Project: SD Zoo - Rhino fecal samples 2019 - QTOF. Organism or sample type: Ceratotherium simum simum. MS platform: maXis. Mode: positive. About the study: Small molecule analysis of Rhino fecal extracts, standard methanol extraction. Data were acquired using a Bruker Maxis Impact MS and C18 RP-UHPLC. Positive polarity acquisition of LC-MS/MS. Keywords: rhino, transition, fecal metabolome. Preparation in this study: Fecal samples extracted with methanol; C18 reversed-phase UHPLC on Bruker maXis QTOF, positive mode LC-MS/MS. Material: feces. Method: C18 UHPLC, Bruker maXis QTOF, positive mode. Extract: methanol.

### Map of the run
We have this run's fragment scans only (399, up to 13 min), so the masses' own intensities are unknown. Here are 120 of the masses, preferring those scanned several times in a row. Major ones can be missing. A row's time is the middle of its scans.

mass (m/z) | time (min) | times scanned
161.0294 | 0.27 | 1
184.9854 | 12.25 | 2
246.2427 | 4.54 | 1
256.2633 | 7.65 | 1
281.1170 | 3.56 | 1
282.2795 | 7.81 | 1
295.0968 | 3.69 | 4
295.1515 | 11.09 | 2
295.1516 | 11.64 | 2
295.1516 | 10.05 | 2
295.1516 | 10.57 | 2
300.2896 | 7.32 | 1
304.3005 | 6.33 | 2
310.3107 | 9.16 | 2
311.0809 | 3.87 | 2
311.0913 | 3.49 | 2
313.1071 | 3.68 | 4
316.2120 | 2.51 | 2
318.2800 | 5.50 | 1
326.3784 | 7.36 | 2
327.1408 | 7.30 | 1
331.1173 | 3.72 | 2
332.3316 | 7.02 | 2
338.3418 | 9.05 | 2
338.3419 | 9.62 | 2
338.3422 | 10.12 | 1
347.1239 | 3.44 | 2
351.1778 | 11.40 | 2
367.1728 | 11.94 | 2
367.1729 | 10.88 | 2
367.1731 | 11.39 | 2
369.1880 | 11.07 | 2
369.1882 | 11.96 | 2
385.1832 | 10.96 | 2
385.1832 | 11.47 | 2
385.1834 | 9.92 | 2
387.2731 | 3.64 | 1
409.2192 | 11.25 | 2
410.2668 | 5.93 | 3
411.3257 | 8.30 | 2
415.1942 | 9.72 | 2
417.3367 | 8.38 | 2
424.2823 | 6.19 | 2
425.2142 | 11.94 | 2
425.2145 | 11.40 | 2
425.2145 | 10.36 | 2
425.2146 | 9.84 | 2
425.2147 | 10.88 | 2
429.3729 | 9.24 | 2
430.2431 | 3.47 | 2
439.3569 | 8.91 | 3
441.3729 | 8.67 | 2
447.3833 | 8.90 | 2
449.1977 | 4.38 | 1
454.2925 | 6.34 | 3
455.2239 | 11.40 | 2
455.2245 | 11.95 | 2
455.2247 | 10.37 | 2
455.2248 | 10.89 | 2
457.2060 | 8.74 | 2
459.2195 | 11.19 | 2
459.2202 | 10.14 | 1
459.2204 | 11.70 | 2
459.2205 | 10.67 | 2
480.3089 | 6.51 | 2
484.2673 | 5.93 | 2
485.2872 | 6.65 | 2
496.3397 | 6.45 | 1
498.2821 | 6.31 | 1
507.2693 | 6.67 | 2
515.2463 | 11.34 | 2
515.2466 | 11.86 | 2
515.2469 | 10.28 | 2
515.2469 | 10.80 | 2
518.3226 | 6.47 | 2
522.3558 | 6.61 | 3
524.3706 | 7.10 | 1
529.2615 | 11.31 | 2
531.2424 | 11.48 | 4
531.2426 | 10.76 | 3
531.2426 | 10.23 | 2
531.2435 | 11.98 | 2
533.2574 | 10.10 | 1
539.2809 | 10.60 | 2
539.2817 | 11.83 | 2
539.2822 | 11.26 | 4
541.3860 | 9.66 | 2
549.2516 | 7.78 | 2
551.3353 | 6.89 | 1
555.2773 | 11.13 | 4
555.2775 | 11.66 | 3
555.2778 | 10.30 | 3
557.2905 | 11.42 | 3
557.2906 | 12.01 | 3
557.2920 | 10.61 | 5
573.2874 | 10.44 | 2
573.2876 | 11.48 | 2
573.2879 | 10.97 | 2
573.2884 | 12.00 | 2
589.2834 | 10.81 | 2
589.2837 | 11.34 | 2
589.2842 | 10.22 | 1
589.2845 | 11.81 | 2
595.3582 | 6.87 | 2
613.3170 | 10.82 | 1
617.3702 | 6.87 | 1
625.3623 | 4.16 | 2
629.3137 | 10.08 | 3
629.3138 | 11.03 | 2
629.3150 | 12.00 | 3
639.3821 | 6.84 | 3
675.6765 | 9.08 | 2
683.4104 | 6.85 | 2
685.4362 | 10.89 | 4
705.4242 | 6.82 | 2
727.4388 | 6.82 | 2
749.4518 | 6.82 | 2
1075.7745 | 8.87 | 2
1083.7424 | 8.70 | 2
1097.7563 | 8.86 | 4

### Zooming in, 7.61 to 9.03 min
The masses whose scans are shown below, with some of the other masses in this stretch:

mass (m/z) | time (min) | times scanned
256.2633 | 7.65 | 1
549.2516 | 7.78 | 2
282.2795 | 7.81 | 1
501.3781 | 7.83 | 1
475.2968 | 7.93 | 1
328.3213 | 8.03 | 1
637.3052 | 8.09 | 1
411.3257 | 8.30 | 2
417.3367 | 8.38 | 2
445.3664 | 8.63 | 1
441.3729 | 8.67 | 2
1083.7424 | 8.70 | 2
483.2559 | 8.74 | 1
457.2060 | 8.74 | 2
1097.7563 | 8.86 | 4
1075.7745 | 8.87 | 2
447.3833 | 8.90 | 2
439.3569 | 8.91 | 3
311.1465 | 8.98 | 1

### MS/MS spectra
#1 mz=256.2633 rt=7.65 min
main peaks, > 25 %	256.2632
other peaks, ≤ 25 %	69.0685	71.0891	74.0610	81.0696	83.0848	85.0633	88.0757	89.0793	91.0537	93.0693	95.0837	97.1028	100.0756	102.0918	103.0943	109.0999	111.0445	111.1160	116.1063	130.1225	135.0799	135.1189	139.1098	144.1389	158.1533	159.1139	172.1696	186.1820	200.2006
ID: Likely amylamine-C11:0, CCCCCCCCCCC(=O)NCCCCC or a close isomer (C16H33NO, [M+H]+). Class: Fatty Acyls.
Peaks: m/z 256.2632 C16H34NO+ precursor; m/z 200.2006 C12H26NO+ (C4H8 lost); m/z 172.1696 C10H22NO+ (C6H12 lost); m/z 158.1533 C9H20NO+ (C7H14 lost); m/z 144.1389 C8H18NO+; m/z 130.1225 C7H16NO+; m/z 116.1063 C6H14NO+; m/z 111.1160 C8H15+; m/z 102.0918 C5H12NO+; m/z 100.0756 C5H10NO+; m/z 93.0693 C7H9+; m/z 88.0757 C4H10NO+; m/z 83.0848 C6H11+; m/z 81.0696 C6H9+; m/z 74.0610 C3H8NO+

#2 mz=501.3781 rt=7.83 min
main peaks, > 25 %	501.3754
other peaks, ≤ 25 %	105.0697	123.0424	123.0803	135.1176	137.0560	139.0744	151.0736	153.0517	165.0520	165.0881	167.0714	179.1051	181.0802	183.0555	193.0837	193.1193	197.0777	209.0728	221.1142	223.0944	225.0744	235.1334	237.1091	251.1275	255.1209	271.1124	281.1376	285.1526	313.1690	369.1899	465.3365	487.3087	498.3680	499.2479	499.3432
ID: By mass alone: 123.0803 C8H11O+, 105.0697 C8H9+. No formula scored well. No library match.

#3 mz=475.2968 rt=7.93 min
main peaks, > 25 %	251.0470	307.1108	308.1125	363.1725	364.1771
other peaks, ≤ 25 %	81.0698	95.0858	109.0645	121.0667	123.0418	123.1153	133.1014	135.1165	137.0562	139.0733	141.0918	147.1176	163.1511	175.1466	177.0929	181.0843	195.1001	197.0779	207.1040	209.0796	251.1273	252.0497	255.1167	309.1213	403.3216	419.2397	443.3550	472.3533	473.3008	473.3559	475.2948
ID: Likely formula C28H43O4P ([M+H]+, ion C28H44O4P+).

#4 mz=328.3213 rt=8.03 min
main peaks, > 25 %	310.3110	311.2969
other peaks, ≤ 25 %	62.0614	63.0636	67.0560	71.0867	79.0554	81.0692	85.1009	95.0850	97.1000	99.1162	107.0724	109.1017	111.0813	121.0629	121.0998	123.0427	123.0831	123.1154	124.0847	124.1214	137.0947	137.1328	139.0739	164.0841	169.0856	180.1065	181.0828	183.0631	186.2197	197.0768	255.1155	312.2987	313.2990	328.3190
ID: Ion formula C20H42NO2+; adduct and structure open.
Peaks: m/z 328.3190 C20H42NO2+ precursor; m/z 310.3110 C20H40NO+ (H2O lost); m/z 109.1017 C8H13+; m/z 99.1162 C7H15+; m/z 95.0850 C7H11+; m/z 85.1009 C6H13+; m/z 81.0692 C6H9+

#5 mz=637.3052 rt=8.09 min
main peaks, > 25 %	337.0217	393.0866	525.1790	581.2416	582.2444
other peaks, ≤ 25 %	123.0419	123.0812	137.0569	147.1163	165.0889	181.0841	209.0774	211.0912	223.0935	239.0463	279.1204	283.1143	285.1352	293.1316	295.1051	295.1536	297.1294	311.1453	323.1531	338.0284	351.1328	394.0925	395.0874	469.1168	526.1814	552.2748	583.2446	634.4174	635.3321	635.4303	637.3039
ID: Tentative composition C33H51O8P2+.
Candidates for C33H50O8P2 [M+H]+, with the chance of each: CC(C)(C)c1ccc(OP2(=O)OCC3(CO2)COP(=O)(Oc2ccc(C(C)(C)C)cc2C(C)(C)C)OC3)c(C(C)(C)C)c1: 47%; other: 53%
Peaks: m/z 637.3039 C33H51O8P2+ precursor; m/z 581.2416 C29H43O8P2+ (C4H8 lost); m/z 525.1790 C25H35O8P2+; m/z 469.1168 C21H27O8P2+; m/z 393.0866 C15H23O8P2+; m/z 147.1163 C11H15+

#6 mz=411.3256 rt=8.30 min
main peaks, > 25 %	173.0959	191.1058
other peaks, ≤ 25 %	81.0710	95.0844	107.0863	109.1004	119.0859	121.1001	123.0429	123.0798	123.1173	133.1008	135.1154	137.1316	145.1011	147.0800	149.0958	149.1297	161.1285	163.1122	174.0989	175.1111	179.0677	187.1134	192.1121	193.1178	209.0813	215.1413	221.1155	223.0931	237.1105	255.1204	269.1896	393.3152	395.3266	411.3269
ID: Likely formula C28H42O2 ([M+H]+, ion C28H43O2+). Class: Steroids and steroid derivatives.
Candidates, with the chance of each: C=C(CCC(C)C1CCC2C3=C(CCC21C)C1(C)CCC(O)CC1=CC3=O)C(C)C as [M+H]+ (in silico): 13%; Ergosterol peroxide, CC(C)C(C)C=CC(C)C1CCC2C1(C)CCC1C23C=CC2(CC(O)CCC12C)OO3 as [M+H-H2O]+: 7%; other: 80%
Peaks: m/z 411.3269 C28H43O2+ precursor; m/z 393.3152 C28H41O+ (H2O lost); m/z 269.1896 C19H25O+; m/z 191.1058 C12H15O2+; m/z 175.1111 C12H15O+; m/z 173.0959 C12H13O+; m/z 163.1122 C11H15O+; m/z 149.0958 C10H13O+; m/z 147.0800 C10H11O+; m/z 145.1011 C11H13+; m/z 137.1316 C10H17+; m/z 133.1008 C10H13+; m/z 123.1173 C9H15+; m/z 123.0798 C8H11O+; m/z 119.0859 C9H11+; m/z 109.1004 C8H13+; m/z 107.0863 C8H11+

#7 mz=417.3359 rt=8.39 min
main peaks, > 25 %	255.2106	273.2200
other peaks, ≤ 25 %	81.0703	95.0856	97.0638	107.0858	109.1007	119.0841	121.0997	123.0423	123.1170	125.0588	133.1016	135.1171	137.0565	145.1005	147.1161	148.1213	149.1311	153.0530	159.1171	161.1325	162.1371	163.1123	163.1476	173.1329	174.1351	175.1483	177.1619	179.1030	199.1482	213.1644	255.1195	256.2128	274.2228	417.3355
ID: Tentatively Tigogenin, CC1CCC2(OC1)OC1CC3C4CCC5CC(O)CCC5(C)C4CCC3(C)C1C2C (C27H44O3, [M+H]+). Class: Prenol lipids.
Candidates for C27H44O3 [M+H]+, with the chance of each: Tigogenin, CC1CCC2(OC1)OC1CC3C4CCC5CC(O)CCC5(C)C4CCC3(C)C1C2C: 56%; CC1CCC2(OC1)OC1CC3C4CCC5CCC(O)CC5(C)C4CCC3(C)C1C2C: 9%; CC1=C(CCC(C)CO)OC2CC3C4CCC5CC(O)CCC5(C)C4CCC3(C)C12: 3%; other: 32%
Peaks: m/z 417.3355 C27H45O3+ precursor; m/z 255.2106 C19H27+; m/z 199.1482 C15H19+; m/z 173.1329 C13H17+; m/z 161.1325 C12H17+; m/z 159.1171 C12H15+; m/z 147.1161 C11H15+; m/z 145.1005 C11H13+; m/z 135.1171 C10H15+; m/z 133.1016 C10H13+; m/z 109.1007 C8H13+; m/z 107.0858 C8H11+

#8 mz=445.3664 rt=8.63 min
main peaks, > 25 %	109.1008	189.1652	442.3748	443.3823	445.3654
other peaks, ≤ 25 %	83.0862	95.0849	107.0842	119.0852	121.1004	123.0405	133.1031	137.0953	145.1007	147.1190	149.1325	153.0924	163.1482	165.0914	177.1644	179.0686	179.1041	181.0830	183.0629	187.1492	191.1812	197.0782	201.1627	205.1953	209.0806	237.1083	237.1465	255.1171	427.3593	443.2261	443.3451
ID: Tentative composition C29H49O3+. A better scan would help confirm this.

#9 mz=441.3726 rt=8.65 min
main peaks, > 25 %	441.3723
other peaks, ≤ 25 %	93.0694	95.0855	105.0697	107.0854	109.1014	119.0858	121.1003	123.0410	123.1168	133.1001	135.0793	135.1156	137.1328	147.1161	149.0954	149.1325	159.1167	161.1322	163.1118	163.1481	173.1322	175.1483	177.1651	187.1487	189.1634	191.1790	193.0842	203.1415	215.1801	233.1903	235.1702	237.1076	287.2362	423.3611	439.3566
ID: [M+H]+ of C30H48O2, probably 11-oxo-alpha-amyrin, CC1CCC2(C)CCC3(C)C(=CC(=O)C4C5(C)CCC(O)C(C)(C)C5CCC43C)C2C1C. Class: Prenol lipids.
Candidates for C30H48O2 [M+H]+, with the chance of each: 11-oxo-alpha-amyrin, CC1CCC2(C)CCC3(C)C(=CC(=O)C4C5(C)CCC(O)C(C)(C)C5CCC43C)C2C1C: 71%; 11-oxo-beta-amyrin, CC1(C)CCC2(C)CCC3(C)C(=CC(=O)C4C5(C)CCC(O)C(C)(C)C5CCC43C)C2C1: 16%; other: 13%
Peaks: m/z 441.3723 C30H49O2+ precursor; m/z 423.3611 C30H47O+ (H2O lost); m/z 287.2362 C20H31O+; m/z 235.1702 C15H23O2+; m/z 233.1903 C16H25O+; m/z 215.1801 C16H23+; m/z 191.1790 C14H23+; m/z 189.1634 C14H21+; m/z 187.1487 C14H19+; m/z 175.1483 C13H19+; m/z 173.1322 C13H17+; m/z 163.1481 C12H19+; m/z 163.1118 C11H15O+; m/z 161.1322 C12H17+; m/z 159.1167 C12H15+; m/z 149.1325 C11H17+; m/z 149.0954 C10H13O+; m/z 147.1161 C11H15+; m/z 137.1328 C10H17+; m/z 123.1168 C9H15+; m/z 121.1003 C9H13+; m/z 119.0858 C9H11+; m/z 109.1014 C8H13+; m/z 107.0854 C8H11+; m/z 105.0697 C8H9+; m/z 95.0855 C7H11+; m/z 93.0694 C7H9+

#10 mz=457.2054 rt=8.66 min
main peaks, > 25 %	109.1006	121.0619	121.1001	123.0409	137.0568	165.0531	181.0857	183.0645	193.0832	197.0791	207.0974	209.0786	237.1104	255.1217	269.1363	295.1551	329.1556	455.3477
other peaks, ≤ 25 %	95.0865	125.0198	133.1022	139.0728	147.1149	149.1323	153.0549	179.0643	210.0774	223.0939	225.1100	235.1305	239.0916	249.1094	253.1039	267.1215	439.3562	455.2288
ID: Likely formula C20H34O10 ([M+Na]+, ion C20H34NaO10+). A better scan would help confirm this.
Peaks: m/z 269.1363 C12H22NaO5+; m/z 253.1039 C11H18NaO5+; m/z 249.1094 C12H18NaO4+; m/z 239.0916 C12H15O5+; m/z 225.1100 C10H18NaO4+; m/z 153.0549 C8H9O3+; m/z 149.1323 C11H17+; m/z 139.0728 C6H12NaO2+; m/z 109.1006 C8H13+; m/z 95.0865 C7H11+

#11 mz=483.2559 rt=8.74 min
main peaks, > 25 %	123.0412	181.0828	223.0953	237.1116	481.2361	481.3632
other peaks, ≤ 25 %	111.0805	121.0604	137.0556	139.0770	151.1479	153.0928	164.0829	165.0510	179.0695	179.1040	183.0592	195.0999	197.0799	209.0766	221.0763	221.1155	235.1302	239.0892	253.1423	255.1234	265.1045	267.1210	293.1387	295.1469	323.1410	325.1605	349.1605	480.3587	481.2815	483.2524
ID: By mass alone: 151.1479 C11H19+, 111.0805 C7H11O+. No formula scored well. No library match.

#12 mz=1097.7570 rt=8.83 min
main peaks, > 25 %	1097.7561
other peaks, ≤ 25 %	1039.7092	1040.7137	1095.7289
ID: Ion formula C57H102N8NaO11+; adduct and structure open. Another ion of the same compound would help confirm this.

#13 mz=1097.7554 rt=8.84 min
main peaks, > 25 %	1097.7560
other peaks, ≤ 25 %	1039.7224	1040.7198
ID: Ion formula C57H102N8NaO11+; adduct and structure open. Another ion of the same compound would help confirm this.

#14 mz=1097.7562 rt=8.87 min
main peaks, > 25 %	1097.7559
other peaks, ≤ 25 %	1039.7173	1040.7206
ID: Ion formula C57H102N8NaO11+; adduct and structure open. Another ion of the same compound would help confirm this.

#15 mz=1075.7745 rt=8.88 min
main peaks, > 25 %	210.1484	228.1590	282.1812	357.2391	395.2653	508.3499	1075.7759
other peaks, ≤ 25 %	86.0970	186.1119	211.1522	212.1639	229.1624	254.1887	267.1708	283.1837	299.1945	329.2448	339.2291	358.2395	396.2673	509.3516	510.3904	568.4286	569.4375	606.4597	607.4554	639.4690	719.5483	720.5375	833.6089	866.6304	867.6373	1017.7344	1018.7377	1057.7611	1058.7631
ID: Likely CCC(C)CC(C)CC(C)CC1NC(=O)C(C(C)C)N(C)C(=O)C(C(C)CC)OC(=O)C(C(C)(C)O)N(C)C(=O)C(CC(C)C)NC(=O)C(C(C)C)N(C)C(=O)C(C(C)CC)NC(=O)C2CCCN2C(=O)CN(C)C1=O or a close isomer (C57H102N8O11, [M+H]+). Class: Peptidomimetics.
Peaks: m/z 1075.7759 C57H103N8O11+ precursor; m/z 1057.7611 C57H101N8O10+ (H2O lost); m/z 1018.7377 C56H100N5O11+ (CH3N3 lost); m/z 1017.7344 C54H97N8O10+ (C3H6O lost); m/z 508.3499 C26H46N5O5+; m/z 339.2291 C19H27N6+; m/z 329.2448 C18H29N6+; m/z 299.1945 C11H23N8O2+; m/z 282.1812 C14H24N3O3+; m/z 267.1708 C14H23N2O3+; m/z 228.1590 C12H22NO3+; m/z 212.1639 C12H22NO2+; m/z 210.1484 C12H20NO2+; m/z 186.1119 C9H16NO3+; m/z 86.0970 C5H12N+

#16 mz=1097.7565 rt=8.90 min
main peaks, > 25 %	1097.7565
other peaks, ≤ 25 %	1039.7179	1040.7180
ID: Appears at about the same time as scan 15, and together they fit one molecule, C57H102N8O11, as [M+H]+ there and [M+Na]+ here. The ion is then C57H102N8NaO11+.

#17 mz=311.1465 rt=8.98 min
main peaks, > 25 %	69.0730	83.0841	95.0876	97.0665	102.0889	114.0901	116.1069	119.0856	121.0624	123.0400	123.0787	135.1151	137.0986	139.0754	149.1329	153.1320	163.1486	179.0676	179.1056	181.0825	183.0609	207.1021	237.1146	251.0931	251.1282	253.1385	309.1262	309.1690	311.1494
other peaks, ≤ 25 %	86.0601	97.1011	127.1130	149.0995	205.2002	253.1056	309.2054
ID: Tentative composition C14H24NaO6+.

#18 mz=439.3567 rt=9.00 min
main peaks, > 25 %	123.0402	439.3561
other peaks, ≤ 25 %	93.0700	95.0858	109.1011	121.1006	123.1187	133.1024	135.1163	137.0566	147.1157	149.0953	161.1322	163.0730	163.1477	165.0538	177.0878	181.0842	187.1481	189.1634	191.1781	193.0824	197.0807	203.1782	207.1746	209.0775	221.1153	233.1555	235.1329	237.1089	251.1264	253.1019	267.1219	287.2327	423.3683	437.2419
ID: Tentative composition C30H47O2+.

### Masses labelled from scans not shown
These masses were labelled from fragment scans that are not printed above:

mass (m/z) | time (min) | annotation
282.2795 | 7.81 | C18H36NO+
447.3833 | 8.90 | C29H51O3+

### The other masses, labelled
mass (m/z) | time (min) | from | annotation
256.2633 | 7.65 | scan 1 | likely amylamine-C11:0 or an isomer, C16H33NO [M+H]+
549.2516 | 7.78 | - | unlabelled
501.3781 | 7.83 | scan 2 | unlabelled
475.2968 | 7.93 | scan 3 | probably C28H43O4P [M+H]+
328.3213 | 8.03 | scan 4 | C20H42NO2+
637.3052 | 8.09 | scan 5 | tentatively C33H51O8P2+
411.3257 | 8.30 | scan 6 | probably C28H42O2 [M+H]+
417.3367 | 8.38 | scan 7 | tentatively Tigogenin, C27H44O3 [M+H]+
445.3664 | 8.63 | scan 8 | tentatively C29H49O3+
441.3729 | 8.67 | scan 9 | likely 11-oxo-alpha-amyrin, C30H48O2 [M+H]+
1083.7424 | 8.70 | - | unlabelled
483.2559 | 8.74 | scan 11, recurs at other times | unlabelled (perhaps background, or a peak's tail)
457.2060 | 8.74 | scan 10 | probably C20H34O10 [M+Na]+
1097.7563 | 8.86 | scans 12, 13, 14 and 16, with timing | probably [M+Na]+ of the molecule that gives 1075.7745 (C57H102N8O11)
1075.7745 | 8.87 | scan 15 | likely CCC(C)CC(C)CC(C)CC1NC(=O)C(C(C)C)N(C)C(=O)C(C(C)CC)OC(=O)C(C(C)(C)O)N(C)C(=O)C(CC(C)C)NC(=O)C(C(C)C)N(C)C(=O)C(C(C)CC)NC(=O)C2CCCN2C(=O)CN(C)C1=O or an isomer, C57H102N8O11 [M+H]+
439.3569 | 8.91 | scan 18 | tentatively C30H47O2+
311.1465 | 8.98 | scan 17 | tentatively C14H24NaO6+

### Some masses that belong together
- At 8.87 min, 2 masses probably come from one molecule, likely CCC(C)CC(C)CC(C)CC1NC(=O)C(C(C)C)N(C)C(=O)C(C(C)CC)OC(=O)C(C(C)(C)O)N(C)C(=O)C(CC(C)C)NC(=O)C(C(C)C)N(C)C(=O)C(C(C)CC)NC(=O)C2CCCN2C(=O)CN(C)C1=O or an isomer (C57H102N8O11): 1075.7745 [M+H]+ and 1097.7563 [M+Na]+.